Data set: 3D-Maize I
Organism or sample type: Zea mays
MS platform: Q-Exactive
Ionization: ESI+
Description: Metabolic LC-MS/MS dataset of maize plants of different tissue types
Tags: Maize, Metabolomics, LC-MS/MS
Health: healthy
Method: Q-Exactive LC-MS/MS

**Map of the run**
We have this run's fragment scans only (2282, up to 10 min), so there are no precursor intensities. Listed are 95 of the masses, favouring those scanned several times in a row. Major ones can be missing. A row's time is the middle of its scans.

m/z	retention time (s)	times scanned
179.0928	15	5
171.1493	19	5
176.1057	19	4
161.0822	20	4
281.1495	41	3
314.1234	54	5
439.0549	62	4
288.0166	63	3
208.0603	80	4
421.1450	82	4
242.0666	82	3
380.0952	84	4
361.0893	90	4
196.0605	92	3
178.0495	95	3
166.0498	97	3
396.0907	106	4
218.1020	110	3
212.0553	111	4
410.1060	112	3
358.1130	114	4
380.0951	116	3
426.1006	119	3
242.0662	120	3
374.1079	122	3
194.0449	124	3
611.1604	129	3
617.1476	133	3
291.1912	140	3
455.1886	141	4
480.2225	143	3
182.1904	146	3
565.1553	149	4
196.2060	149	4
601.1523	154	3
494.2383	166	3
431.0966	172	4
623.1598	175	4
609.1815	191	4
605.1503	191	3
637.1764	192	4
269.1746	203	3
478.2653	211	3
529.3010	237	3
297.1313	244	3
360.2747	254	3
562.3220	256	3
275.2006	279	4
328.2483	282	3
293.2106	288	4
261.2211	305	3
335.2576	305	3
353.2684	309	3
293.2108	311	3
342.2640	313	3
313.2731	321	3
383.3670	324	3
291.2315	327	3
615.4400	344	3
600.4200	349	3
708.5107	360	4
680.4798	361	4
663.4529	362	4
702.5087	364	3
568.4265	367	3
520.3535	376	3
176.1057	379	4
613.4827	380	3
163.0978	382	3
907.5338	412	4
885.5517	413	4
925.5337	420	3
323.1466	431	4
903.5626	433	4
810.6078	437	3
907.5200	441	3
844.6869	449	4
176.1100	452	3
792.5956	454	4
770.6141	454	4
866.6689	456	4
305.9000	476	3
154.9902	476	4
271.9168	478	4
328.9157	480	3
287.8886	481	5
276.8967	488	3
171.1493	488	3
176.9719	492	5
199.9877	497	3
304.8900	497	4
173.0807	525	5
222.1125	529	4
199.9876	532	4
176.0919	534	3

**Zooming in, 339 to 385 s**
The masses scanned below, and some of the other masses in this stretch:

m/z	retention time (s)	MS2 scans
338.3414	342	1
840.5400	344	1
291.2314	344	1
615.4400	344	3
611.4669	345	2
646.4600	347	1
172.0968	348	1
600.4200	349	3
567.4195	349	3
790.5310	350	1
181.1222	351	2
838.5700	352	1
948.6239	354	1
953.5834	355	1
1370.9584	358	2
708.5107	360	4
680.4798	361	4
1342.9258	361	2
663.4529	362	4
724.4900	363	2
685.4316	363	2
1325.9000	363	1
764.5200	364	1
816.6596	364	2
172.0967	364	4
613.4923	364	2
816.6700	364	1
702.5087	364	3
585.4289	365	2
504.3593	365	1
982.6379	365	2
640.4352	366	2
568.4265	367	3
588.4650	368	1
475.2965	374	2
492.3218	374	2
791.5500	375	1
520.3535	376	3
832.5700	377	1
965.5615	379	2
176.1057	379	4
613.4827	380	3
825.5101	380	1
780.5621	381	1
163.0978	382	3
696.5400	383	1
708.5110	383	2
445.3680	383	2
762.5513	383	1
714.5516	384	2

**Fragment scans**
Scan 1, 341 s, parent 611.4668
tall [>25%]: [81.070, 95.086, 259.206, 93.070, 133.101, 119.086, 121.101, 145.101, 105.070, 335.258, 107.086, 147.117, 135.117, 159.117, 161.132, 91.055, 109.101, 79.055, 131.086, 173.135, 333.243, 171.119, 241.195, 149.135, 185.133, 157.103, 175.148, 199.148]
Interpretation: The ion is C39H63O5+.
Peaks: 79.055 C6H7+ | 81.070 C6H9+ | 91.055 C7H7+ | 93.070 C7H9+ | 95.086 C7H11+ | 105.070 C8H9+ | 107.086 C8H11+ | 109.101 C8H13+ | 119.086 C9H11+ | 131.086 C10H11+ | 133.101 C10H13+ | 135.117 C10H15+ | 145.101 C11H13+ | 147.117 C11H15+ | 159.117 C12H15+ | 161.132 C12H17+ | 175.148 C13H19+ | 185.133 C14H17+ | 199.148 C15H19+ | 241.195 C18H25+ | 259.206 C18H27O+ | 333.243 C21H33O3+ | 335.258 C21H35O3+

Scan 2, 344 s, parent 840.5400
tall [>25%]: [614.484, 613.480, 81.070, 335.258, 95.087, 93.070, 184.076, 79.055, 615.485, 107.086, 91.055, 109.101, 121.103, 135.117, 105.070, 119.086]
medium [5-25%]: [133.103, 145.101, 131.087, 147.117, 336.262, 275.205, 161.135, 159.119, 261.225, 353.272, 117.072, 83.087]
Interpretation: Small ions: 147.117 C11H15+, 145.101 C11H13+, 135.117 C10H15+, 119.086 C9H11+, 109.101 C8H13+, 107.086 C8H11+, 105.070 C8H9+, 93.070 C7H9+, 91.055 C7H7+, 81.070 C6H9+, 79.055 C6H7+. Often a marker: 91.055 (benzyl or tropylium); isomers are possible.

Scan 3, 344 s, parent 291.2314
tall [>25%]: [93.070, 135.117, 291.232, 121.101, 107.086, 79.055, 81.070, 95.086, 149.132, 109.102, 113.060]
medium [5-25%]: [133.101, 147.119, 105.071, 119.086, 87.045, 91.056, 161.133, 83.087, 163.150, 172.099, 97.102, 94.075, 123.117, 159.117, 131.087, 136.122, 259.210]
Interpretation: The ion is C19H31O2+. Likely class: Fatty Acyls.
Peaks: 79.055 C6H7+ | 81.070 C6H9+ | 93.070 C7H9+ | 95.086 C7H11+ | 97.102 C7H13+ | 107.086 C8H11+ | 109.102 C8H13+ | 113.060 C6H9O2+ | 119.086 C9H11+ | 123.117 C9H15+ | 133.101 C10H13+ | 135.117 C10H15+ | 149.132 C11H17+ | 159.117 C12H15+ | 161.133 C12H17+ | 291.232 C19H31O2+ (precursor)

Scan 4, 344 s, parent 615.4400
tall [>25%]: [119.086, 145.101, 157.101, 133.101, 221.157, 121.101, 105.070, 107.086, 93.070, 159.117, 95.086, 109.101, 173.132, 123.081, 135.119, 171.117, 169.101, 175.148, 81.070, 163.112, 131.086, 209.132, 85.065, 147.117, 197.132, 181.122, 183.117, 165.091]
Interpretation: The ion is C41H59O4+. Likely class: Prenol lipids.
Peaks: 81.070 C6H9+ | 85.065 C5H9O+ | 93.070 C7H9+ | 95.086 C7H11+ | 105.070 C8H9+ | 107.086 C8H11+ | 109.101 C8H13+ | 119.086 C9H11+ | 123.081 C8H11O+ | 131.086 C10H11+ | 133.101 C10H13+ | 145.101 C11H13+ | 147.117 C11H15+ | 157.101 C12H13+ | 159.117 C12H15+ | 163.112 C11H15O+ | 165.091 C10H13O2+ | 169.101 C13H13+ | 171.117 C13H15+ | 173.132 C13H17+ | 175.148 C13H19+ | 181.122 C11H17O2+ | 183.117 C14H15+ | 197.132 C15H17+ | 209.132 C16H17+

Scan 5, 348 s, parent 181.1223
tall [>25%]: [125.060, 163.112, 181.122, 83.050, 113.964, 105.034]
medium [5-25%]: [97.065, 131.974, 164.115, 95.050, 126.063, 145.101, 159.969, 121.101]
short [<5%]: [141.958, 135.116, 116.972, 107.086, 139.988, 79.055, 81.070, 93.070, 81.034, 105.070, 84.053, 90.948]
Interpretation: The ion is C11H17O2+.
Peaks: 83.050 C5H7O+ loss of C6H10O | 95.050 C6H7O+ loss of C5H10O | 97.065 C6H9O+ loss of C5H8O | 125.060 C7H9O2+ loss of C4H8 | 135.116 C10H15+ loss of CH2O2 | 145.101 C11H13+ loss of 2 H2O | 163.112 C11H15O+ loss of H2O | 181.122 C11H17O2+ (precursor)

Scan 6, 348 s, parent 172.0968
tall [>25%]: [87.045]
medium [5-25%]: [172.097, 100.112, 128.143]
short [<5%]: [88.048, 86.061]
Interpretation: The ion is C8H14NO3+.
Peaks: 87.045 C4H7O2+ loss of C4H7NO | 100.112 C6H14N+ loss of C2O3 | 172.097 C8H14NO3+ (precursor)

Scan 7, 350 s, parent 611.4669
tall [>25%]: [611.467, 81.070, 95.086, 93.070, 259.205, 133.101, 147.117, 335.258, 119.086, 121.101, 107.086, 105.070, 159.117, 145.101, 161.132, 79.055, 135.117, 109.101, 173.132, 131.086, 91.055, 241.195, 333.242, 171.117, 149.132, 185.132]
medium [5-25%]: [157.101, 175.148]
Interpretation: The ion is C39H63O5+.
Peaks: 79.055 C6H7+ | 81.070 C6H9+ | 91.055 C7H7+ | 93.070 C7H9+ | 95.086 C7H11+ | 105.070 C8H9+ | 107.086 C8H11+ | 109.101 C8H13+ | 119.086 C9H11+ | 131.086 C10H11+ | 133.101 C10H13+ | 135.117 C10H15+ | 145.101 C11H13+ | 147.117 C11H15+ | 149.132 C11H17+ | 157.101 C12H13+ | 159.117 C12H15+ | 161.132 C12H17+ | 171.117 C13H15+ | 173.132 C13H17+ | 175.148 C13H19+ | 185.132 C14H17+ | 241.195 C18H25+ | 259.205 C18H27O+ | 333.242 C21H33O3+ | 335.258 C21H35O3+ | 611.467 C39H63O5+ (precursor)

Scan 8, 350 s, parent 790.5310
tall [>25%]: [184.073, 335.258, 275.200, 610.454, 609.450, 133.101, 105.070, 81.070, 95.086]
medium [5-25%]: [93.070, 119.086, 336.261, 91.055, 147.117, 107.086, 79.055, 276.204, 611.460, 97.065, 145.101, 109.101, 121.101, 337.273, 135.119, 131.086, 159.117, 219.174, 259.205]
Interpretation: Small ions: 159.117 C12H15+, 147.117 C11H15+, 145.101 C11H13+, 133.101 C10H13+, 131.086 C10H11+, 119.086 C9H11+, 109.101 C8H13+, 107.086 C8H11+, 105.070 C8H9+, 97.065 C6H9O+, 95.086 C7H11+, 93.070 C7H9+, 91.055 C7H7+, 81.070 C6H9+, 79.055 C6H7+. Often a marker: 91.055 (benzyl or tropylium); isomers are possible.

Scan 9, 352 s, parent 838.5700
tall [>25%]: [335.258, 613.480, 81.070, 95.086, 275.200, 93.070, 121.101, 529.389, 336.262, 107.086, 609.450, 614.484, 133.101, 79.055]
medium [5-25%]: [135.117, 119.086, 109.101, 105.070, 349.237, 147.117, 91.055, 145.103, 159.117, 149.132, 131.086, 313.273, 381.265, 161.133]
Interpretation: Small ions: 161.133 C12H17+, 159.117 C12H15+, 149.132 C11H17+, 147.117 C11H15+, 135.117 C10H15+, 133.101 C10H13+, 131.086 C10H11+, 119.086 C9H11+, 109.101 C8H13+, 107.086 C8H11+, 105.070 C8H9+, 95.086 C7H11+, 93.070 C7H9+, 91.055 C7H7+, 81.070 C6H9+, 79.055 C6H7+. Often a marker: 91.055 (benzyl or tropylium); isomers are possible.

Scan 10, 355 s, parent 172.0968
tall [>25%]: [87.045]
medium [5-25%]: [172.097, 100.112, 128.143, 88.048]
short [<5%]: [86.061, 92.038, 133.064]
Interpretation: The ion is C8H14NO3+.
Peaks: 87.045 C4H7O2+ loss of C4H7NO | 100.112 C6H14N+ loss of C2O3 | 172.097 C8H14NO3+ (precursor)

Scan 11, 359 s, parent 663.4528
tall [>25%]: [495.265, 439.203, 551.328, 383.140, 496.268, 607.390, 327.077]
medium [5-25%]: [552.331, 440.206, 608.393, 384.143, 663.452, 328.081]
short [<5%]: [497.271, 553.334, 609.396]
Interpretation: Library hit: Tris(2,4-di-tert-butylphenyl)phosphate; C42H63O4P; [M+H]+; CC(C)(C)c1ccc(OP(=O)(Oc2ccc(C(C)(C)C)cc2C(C)(C)C)Oc2ccc(C(C)(C)C)cc2C(C)(C)C)c(C(C)(C)C)c1. (Organic acids and derivatives / Organic phosphoric acids and derivatives).
Peaks: 327.077 C18H16O4P+ | 383.140 C22H24O4P+ | 439.203 C26H32O4P+ | 495.265 C30H40O4P+ | 551.328 C34H48O4P+ | 607.390 C38H56O4P+ loss of C4H8 | 663.452 C42H64O4P+ (precursor)

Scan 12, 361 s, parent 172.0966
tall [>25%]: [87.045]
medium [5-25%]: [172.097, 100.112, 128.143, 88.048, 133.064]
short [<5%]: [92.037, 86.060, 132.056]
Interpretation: The ion is C8H14NO3+.
Peaks: 87.045 C4H7O2+ loss of C4H7NO | 100.112 C6H14N+ loss of C2O3 | 172.097 C8H14NO3+ (precursor)

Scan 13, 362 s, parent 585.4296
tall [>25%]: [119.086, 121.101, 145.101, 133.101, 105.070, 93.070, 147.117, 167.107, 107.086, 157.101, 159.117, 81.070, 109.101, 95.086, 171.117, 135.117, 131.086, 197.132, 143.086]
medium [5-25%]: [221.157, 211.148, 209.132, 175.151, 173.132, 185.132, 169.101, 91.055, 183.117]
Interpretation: Tentative: Antheraxanthin (C40H56O3, [M+H]+), CC(C=CC=C(C)C=CC1=C(C)CC(O)CC1(C)C)=CC=CC=C(C)C=CC=C(C)C=CC12OC1(C)CC(O)CC2(C)C, or a close isomer. Belongs to Lipids and lipid-like molecules / Prenol lipids.
Peaks: 93.070 C7H9+ | 95.086 C7H11+ | 105.070 C8H9+ | 107.086 C8H11+ | 109.101 C8H13+ | 119.086 C9H11+ | 131.086 C10H11+ | 133.101 C10H13+ | 135.117 C10H15+ | 143.086 C11H11+ | 145.101 C11H13+ | 147.117 C11H15+ | 157.101 C12H13+ | 159.117 C12H15+ | 169.101 C13H13+ | 171.117 C13H15+ | 173.132 C13H17+ | 183.117 C14H15+ | 185.132 C14H17+ | 197.132 C15H17+ | 209.132 C16H17+ | 211.148 C16H19+

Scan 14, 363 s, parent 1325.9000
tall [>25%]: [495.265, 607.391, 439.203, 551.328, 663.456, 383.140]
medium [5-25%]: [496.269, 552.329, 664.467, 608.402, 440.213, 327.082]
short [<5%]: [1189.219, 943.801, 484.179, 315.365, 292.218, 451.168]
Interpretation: Comes out with scan 11, and the two masses fit one molecule, C42H63O4P, as [M+H]+ there and [2M+H]+ here. The ion is then C84H127O8P2+.

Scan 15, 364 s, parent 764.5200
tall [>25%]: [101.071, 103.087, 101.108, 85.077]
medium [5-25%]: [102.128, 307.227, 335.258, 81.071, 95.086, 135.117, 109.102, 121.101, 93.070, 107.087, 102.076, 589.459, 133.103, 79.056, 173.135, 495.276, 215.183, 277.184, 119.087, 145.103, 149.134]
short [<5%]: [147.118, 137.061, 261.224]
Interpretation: Small ions: 135.117 C10H15+, 109.102 C8H13+, 103.087 C4H11N2O+, 102.128 C6H16N+, 101.108 C5H13N2+, 101.071 C4H9N2O+, 95.086 C7H11+, 93.070 C7H9+, 85.077 C4H9N2+.

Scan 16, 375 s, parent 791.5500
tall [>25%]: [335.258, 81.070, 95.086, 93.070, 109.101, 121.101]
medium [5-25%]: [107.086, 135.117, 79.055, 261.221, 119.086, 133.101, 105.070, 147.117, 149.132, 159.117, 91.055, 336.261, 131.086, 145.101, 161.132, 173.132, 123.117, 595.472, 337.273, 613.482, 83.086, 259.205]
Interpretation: Small ions: 173.132 C13H17+, 161.132 C12H17+, 159.117 C12H15+, 149.132 C11H17+, 147.117 C11H15+, 145.101 C11H13+, 135.117 C10H15+, 133.101 C10H13+, 131.086 C10H11+, 123.117 C9H15+, 119.086 C9H11+, 109.101 C8H13+, 107.086 C8H11+, 105.070 C8H9+, 95.086 C7H11+, 93.070 C7H9+, 91.055 C7H7+, 83.086 C6H11+, 81.070 C6H9+, 79.055 C6H7+.

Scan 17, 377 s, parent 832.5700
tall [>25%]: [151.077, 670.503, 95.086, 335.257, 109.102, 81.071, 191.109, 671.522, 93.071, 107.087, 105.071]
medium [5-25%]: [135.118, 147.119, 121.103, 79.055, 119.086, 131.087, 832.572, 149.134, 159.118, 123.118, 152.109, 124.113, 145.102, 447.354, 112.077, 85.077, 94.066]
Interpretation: Small ions: 159.118 C12H15+, 145.102 C11H13+, 119.086 C9H11+, 109.102 C8H13+, 95.086 C7H11+, 81.071 C6H9+.

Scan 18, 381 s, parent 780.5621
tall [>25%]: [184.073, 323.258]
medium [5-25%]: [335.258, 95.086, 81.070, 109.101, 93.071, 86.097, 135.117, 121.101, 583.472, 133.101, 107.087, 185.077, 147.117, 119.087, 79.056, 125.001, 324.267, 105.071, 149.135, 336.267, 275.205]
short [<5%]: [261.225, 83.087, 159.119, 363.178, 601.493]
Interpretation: Formula only (level 4): ion C44H78NO10+; adduct uncertain.
Peaks: 81.070 C6H9+ | 86.097 C5H12N+ | 93.071 C7H9+ | 95.086 C7H11+ | 109.101 C8H13+ | 133.101 C10H13+ | 135.117 C10H15+ | 147.117 C11H15+ | 323.258 C20H35O3+ | 335.258 C21H35O3+ | 583.472 C38H63O4+

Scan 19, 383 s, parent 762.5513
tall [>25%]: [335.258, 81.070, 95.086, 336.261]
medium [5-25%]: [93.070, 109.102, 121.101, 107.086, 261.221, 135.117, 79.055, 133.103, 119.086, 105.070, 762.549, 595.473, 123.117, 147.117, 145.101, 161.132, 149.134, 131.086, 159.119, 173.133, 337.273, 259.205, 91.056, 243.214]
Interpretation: Small ions: 173.133 C13H17+, 161.132 C12H17+, 147.117 C11H15+, 145.101 C11H13+, 135.117 C10H15+, 131.086 C10H11+, 123.117 C9H15+, 119.086 C9H11+, 109.102 C8H13+, 107.086 C8H11+, 105.070 C8H9+, 95.086 C7H11+, 93.070 C7H9+, 81.070 C6H9+, 79.055 C6H7+.

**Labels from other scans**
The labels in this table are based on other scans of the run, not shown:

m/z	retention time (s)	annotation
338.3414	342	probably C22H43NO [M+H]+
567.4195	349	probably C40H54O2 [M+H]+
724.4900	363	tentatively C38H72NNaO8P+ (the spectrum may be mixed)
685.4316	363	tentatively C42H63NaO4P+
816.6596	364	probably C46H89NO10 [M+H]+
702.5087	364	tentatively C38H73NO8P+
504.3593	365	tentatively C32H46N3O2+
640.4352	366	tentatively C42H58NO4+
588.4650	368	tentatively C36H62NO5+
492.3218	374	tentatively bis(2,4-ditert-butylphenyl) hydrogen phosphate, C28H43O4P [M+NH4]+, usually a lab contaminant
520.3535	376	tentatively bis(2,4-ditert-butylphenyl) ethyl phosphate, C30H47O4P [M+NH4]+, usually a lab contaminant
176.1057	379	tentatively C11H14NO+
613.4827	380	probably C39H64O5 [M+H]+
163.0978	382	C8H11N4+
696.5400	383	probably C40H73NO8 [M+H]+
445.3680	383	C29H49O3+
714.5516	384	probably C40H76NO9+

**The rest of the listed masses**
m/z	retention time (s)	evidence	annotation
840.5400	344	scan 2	no label
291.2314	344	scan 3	C19H31O2+
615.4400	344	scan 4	C41H59O4+
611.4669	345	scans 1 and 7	C39H63O5+
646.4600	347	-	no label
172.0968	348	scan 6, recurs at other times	C8H14NO3+ (perhaps background, or a peak's tail)
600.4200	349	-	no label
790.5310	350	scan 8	no label
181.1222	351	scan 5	C11H17O2+
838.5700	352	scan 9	no label
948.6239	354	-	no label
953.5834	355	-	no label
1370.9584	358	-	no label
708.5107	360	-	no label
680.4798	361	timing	probably [M+NH4]+ of the molecule that gives 663.4529 (putatively Tris(2,4-di-tert-butylphenyl)phosphate), usually a lab contaminant
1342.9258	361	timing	probably [2M+NH4]+ of the molecule that gives 663.4529 (putatively Tris(2,4-di-tert-butylphenyl)phosphate), usually a lab contaminant
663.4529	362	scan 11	putatively Tris(2,4-di-tert-butylphenyl)phosphate, C42H63O4P [M+H]+, usually a lab contaminant
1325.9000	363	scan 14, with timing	probably [2M+H]+ of the molecule that gives 663.4529 (putatively Tris(2,4-di-tert-butylphenyl)phosphate), usually a lab contaminant
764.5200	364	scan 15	no label
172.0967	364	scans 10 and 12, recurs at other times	C8H14NO3+ (perhaps background, or a peak's tail)
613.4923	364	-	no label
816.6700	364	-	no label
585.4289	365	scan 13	tentatively Antheraxanthin or an isomer, C40H56O3 [M+H]+
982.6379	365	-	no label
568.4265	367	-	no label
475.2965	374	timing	probably [M+H]+ of the molecule that gives 492.3218 (C28H43O4P), usually a lab contaminant
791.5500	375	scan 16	no label
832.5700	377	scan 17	no label
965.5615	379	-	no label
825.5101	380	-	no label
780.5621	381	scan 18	C44H78NO10+
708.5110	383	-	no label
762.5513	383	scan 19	no label

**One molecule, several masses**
- At 362 s, 4 masses probably come from one molecule, putatively Tris(2,4-di-tert-butylphenyl)phosphate (C42H63O4P), usually a lab contaminant: 663.4529 [M+H]+, 680.4798 [M+NH4]+, 1325.9000 [2M+H]+ and 1342.9258 [2M+NH4]+.
- At 374 s, 2 masses probably come from one molecule, tentatively bis(2,4-ditert-butylphenyl) hydrogen phosphate (C28H43O4P), usually a lab contaminant: 492.3218 [M+NH4]+ and 475.2965 [M+H]+.